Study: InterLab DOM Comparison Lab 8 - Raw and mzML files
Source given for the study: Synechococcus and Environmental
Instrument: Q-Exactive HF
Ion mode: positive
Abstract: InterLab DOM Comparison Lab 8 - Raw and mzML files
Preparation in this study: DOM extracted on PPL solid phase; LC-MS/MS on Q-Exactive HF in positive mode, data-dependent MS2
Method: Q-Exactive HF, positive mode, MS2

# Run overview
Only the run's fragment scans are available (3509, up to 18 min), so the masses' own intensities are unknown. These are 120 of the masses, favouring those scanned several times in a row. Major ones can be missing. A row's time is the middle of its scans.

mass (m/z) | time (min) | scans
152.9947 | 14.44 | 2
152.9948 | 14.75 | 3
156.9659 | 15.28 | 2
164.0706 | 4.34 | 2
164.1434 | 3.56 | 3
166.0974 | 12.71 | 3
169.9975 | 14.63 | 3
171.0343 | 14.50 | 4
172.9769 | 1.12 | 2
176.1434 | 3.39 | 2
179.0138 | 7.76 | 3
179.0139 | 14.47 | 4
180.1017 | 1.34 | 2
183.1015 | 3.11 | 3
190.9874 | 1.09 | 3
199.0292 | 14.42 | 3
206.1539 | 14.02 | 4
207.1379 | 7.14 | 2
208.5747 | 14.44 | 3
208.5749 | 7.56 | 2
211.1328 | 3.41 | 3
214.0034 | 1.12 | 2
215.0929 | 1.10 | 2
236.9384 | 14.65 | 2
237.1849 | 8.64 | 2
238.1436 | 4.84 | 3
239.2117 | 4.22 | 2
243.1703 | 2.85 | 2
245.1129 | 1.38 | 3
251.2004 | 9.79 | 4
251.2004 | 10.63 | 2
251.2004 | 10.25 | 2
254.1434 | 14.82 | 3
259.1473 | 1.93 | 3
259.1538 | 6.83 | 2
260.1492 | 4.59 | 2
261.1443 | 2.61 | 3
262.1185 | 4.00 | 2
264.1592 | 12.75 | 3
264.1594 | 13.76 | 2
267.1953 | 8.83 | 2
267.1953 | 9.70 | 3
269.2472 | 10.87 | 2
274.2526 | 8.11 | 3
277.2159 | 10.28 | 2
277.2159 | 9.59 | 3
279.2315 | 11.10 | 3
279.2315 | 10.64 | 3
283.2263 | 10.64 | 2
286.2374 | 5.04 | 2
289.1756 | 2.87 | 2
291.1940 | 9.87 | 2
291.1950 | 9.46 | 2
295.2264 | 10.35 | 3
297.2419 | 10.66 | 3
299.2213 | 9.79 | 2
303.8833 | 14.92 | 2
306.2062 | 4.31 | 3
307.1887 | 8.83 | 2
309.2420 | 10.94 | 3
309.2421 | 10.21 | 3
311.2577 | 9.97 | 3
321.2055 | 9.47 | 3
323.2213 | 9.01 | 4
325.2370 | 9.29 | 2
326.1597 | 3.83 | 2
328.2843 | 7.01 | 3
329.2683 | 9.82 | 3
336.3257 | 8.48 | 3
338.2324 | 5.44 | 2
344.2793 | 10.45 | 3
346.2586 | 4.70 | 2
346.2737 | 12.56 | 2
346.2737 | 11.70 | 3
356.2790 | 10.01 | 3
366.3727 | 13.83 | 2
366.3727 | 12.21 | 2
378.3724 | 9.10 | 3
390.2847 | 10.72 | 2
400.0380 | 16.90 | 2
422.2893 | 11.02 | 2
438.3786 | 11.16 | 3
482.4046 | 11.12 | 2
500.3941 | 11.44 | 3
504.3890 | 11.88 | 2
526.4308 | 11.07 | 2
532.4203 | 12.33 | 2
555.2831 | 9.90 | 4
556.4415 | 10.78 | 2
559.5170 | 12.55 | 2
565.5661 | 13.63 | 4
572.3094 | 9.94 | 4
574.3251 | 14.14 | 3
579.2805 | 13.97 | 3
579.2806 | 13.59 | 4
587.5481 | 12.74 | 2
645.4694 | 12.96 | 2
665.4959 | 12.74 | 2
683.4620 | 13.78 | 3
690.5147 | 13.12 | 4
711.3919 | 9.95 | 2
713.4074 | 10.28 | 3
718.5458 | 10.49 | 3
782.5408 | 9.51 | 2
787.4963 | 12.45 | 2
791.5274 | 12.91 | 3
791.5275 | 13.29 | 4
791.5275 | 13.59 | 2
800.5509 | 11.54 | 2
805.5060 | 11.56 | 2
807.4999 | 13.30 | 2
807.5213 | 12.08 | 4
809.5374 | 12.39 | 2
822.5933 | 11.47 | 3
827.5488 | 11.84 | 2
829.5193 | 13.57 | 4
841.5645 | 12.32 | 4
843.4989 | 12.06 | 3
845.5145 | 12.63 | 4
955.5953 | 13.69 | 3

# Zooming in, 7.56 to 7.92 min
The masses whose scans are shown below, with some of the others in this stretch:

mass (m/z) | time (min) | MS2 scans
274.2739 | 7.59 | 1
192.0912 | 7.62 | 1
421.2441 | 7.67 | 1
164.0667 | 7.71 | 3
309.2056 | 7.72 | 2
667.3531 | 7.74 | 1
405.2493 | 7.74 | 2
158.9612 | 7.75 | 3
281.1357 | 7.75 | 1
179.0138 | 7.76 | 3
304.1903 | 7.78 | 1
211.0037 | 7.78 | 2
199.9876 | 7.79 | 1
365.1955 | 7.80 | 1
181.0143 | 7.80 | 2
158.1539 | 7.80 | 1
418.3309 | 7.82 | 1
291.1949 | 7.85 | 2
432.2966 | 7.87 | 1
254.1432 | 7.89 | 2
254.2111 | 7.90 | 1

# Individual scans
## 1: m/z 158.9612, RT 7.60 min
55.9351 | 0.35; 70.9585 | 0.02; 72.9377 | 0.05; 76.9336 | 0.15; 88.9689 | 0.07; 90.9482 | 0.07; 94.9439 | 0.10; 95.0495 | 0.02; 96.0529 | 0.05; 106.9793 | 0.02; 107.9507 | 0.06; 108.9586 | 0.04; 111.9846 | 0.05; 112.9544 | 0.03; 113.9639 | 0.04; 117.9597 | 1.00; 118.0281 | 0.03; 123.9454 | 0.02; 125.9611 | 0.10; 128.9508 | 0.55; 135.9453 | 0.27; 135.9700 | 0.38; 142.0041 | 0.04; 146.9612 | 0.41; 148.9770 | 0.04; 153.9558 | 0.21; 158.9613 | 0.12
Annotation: Reads as inorganic or metal-containing ion.

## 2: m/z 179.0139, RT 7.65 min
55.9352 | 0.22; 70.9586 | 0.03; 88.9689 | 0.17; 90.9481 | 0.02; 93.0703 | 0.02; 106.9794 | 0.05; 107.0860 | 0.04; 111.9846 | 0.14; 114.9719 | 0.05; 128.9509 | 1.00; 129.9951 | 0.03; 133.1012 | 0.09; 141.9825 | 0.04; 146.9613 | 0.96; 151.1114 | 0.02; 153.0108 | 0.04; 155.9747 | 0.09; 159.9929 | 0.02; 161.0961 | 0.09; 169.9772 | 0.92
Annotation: Reads as inorganic or metal-containing ion.

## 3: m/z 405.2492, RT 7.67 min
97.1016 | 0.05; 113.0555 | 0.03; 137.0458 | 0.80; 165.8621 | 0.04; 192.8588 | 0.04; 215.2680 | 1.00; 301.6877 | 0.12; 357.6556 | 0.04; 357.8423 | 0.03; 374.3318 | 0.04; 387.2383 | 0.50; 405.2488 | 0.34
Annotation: Best ion formula, uncertain: C21H33N4O4+. This scan alone may not settle the call.

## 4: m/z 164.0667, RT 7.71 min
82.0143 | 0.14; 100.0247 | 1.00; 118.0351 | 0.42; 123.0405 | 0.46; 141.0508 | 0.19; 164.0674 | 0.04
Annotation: Reads as magnesium adduct ion (MgC6H10N3O+).

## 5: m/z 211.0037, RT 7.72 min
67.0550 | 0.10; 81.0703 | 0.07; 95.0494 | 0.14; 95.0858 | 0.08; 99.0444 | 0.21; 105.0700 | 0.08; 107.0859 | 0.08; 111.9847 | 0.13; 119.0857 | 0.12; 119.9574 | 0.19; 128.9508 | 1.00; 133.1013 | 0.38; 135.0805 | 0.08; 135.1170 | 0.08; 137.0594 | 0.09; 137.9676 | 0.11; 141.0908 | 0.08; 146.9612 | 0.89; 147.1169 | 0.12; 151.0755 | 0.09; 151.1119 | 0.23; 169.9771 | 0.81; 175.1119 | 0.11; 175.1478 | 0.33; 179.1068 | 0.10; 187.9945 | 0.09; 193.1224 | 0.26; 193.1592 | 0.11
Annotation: Reads as iron adduct ion (FeC6H9N3O2+).

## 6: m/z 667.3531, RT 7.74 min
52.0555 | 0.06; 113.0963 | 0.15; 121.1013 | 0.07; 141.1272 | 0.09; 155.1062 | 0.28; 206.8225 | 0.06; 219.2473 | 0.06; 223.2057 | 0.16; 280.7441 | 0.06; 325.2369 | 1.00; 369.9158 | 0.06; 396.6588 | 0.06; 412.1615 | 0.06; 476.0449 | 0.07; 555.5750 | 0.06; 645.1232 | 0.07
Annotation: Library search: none. No confident formula. By mass alone: 141.1272 C9H17O+, 121.1013 C9H13+, 113.0963 C7H13O+.

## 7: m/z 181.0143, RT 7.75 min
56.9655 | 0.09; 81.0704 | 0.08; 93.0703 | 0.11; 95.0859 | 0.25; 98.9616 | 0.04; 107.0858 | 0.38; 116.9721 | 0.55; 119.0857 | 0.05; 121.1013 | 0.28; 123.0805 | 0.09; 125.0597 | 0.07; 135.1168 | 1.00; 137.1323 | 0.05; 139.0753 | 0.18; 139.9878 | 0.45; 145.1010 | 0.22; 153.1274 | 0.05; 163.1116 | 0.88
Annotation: Reads as inorganic or metal-containing ion. This scan alone may not settle the call.

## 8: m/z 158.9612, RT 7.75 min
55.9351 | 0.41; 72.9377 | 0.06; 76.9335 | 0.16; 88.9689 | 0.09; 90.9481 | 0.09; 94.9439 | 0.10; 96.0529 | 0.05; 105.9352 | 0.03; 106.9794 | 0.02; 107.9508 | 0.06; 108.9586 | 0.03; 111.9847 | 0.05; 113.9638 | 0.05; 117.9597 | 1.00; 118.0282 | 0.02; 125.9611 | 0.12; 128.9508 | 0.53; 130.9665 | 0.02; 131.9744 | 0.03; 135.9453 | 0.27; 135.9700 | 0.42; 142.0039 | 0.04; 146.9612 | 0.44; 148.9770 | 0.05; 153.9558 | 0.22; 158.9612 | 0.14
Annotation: Reads as inorganic or metal-containing ion.

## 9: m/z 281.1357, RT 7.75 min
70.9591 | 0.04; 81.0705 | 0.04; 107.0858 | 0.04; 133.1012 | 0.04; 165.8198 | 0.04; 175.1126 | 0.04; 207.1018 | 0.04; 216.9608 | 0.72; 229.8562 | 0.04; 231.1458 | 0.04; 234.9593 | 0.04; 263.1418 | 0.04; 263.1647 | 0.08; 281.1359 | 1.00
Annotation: The ion is C13H22NaO5+. Another ion of the same compound would help confirm this.

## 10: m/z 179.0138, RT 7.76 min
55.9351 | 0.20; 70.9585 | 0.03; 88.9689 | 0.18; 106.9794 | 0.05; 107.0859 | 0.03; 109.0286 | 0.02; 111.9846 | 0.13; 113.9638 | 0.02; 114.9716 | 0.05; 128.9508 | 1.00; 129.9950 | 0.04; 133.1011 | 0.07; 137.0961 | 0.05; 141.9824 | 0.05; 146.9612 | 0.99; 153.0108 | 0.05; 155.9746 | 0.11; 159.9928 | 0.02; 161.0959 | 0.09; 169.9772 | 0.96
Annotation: Reads as inorganic or metal-containing ion.

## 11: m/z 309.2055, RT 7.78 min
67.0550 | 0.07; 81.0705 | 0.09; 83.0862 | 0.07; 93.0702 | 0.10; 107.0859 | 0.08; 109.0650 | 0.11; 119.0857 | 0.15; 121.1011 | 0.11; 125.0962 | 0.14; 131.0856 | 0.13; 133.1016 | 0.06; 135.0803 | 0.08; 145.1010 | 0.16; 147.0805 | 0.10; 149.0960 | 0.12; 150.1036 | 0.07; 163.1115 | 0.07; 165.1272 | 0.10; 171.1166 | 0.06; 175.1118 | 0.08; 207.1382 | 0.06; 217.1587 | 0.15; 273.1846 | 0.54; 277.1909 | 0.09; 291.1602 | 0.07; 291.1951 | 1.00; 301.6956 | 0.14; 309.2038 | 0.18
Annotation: The ion is C18H29O4+.
Peak formulas, by exact mass: 67.0550 = C5H7+; 81.0705 = C6H9+; 83.0862 = C6H11+; 93.0702 = C7H9+; 107.0859 = C8H11+; 109.0650 = C7H9O+; 119.0857 = C9H11+; 121.1011 = C9H13+; 125.0962 = C8H13O+; 131.0856 = C10H11+; 133.1016 = C10H13+; 135.0803 = C9H11O+; 145.1010 = C11H13+; 147.0805 = C10H11O+; 149.0960 = C10H13O+; 163.1115 = C11H15O+; 165.1272 = C11H17O+; 175.1118 = C12H15O+; 207.1382 = C13H19O2+; 217.1587 = C15H21O+; 273.1846 = C18H25O2+; 291.1951 = C18H27O3+; 309.2038 = C18H29O4+ precursor

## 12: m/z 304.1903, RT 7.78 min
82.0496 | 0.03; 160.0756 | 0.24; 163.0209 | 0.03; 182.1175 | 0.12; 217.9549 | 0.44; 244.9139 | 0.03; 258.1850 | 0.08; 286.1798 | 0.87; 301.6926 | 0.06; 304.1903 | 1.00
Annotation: The ion is C18H26NO3+.
Peak formulas, by exact mass: 160.0756 = C10H10NO+; 182.1175 = C10H16NO2+; 258.1850 = C17H24NO+; 286.1798 = C18H24NO2+; 304.1903 = C18H26NO3+ precursor

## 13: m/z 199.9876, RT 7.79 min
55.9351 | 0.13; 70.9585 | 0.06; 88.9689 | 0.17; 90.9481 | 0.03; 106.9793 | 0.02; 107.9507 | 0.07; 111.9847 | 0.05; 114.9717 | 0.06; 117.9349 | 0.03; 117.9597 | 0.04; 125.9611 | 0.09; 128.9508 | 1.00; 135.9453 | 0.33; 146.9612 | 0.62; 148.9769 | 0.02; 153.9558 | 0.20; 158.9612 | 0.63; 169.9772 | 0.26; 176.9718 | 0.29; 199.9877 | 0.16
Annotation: Reads as inorganic or metal-containing ion.

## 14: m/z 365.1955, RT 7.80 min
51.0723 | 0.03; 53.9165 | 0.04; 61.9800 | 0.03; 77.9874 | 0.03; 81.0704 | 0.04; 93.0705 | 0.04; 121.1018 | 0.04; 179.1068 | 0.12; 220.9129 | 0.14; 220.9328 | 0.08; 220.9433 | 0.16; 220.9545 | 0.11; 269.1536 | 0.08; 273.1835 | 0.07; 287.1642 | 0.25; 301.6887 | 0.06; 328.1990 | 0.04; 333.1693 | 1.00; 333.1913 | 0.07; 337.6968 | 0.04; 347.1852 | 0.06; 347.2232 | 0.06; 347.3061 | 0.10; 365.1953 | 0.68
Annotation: The ion is C20H29O6+.
Possible structures for C20H28O6 [M+H]+ (probability): 0.17 COC(=O)C1(C)CCCC2(C)C(CCC3=CC(=O)OC3)OC(=O)CCC12; 0.83 none of these
Peak formulas, by exact mass: 179.1068 = C11H15O2+; 269.1536 = C18H21O2+; 287.1642 = C18H23O3+; 333.1693 = C19H25O5+; 347.1852 = C20H27O5+; 365.1953 = C20H29O6+ precursor

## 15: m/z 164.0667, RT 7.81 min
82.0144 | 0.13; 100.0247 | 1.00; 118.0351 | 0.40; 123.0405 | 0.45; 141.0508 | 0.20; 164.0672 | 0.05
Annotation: Reads as magnesium adduct ion (MgC6H10N3O+).

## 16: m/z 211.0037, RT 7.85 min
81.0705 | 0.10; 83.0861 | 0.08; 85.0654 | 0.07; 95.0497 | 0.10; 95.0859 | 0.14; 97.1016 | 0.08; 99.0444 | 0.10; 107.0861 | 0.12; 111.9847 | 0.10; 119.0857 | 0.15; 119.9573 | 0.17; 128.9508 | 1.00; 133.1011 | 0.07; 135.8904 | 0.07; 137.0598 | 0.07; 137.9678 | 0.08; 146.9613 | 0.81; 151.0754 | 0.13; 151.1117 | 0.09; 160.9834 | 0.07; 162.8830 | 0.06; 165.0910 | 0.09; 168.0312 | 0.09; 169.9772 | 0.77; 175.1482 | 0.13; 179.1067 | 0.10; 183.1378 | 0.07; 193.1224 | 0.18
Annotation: Reads as iron adduct ion (FeC6H9N3O2+).

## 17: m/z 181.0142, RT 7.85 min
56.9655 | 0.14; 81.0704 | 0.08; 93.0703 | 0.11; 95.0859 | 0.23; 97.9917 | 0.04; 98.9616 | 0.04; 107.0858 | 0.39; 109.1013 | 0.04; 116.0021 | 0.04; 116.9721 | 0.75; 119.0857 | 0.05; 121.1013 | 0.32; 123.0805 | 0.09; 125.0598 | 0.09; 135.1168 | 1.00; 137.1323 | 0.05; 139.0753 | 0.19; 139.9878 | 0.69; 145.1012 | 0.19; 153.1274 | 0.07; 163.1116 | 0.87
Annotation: Reads as inorganic or metal-containing ion. This scan alone may not settle the call.

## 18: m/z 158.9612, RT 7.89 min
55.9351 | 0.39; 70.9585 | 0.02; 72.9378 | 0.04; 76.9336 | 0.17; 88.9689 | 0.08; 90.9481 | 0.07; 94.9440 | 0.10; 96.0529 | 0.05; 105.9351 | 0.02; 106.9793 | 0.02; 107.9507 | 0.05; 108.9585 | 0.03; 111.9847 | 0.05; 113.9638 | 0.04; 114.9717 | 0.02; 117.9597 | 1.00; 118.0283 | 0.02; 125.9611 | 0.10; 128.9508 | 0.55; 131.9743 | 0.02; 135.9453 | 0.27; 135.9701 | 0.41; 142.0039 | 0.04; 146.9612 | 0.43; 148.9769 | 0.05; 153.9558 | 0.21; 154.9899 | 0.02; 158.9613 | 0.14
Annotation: Reads as inorganic or metal-containing ion.

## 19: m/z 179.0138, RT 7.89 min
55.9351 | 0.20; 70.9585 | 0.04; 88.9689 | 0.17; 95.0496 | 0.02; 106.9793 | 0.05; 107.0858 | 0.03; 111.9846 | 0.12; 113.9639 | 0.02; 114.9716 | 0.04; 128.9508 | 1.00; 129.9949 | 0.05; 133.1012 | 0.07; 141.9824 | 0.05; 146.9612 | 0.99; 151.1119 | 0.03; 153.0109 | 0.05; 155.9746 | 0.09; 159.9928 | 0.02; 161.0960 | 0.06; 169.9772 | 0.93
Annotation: Reads as inorganic or metal-containing ion.

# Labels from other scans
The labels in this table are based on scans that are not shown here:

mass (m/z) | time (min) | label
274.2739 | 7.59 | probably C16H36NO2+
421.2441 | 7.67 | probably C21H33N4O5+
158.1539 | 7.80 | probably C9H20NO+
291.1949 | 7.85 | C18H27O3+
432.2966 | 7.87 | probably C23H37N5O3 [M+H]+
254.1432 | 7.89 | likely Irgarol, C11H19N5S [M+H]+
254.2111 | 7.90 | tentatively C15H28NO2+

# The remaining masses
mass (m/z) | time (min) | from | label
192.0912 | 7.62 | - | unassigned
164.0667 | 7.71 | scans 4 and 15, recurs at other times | probably a magnesium adduct ion (perhaps background, or a peak's tail)
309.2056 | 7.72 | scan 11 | C18H29O4+
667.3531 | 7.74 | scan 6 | unassigned
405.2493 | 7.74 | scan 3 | tentatively C21H33N4O4+
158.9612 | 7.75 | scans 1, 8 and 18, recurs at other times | probably an inorganic or metal-containing ion (perhaps background, or a peak's tail)
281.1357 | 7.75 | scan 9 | probably C13H22NaO5+
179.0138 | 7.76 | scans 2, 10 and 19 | probably an inorganic or metal-containing ion
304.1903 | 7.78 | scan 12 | C18H26NO3+
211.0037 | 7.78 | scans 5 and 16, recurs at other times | probably an iron adduct ion (perhaps background, or a peak's tail)
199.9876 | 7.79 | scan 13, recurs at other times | probably an inorganic or metal-containing ion (perhaps background, or a peak's tail)
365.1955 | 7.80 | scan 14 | C20H29O6+
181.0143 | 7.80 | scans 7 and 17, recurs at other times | probably an inorganic or metal-containing ion (perhaps background, or a peak's tail)
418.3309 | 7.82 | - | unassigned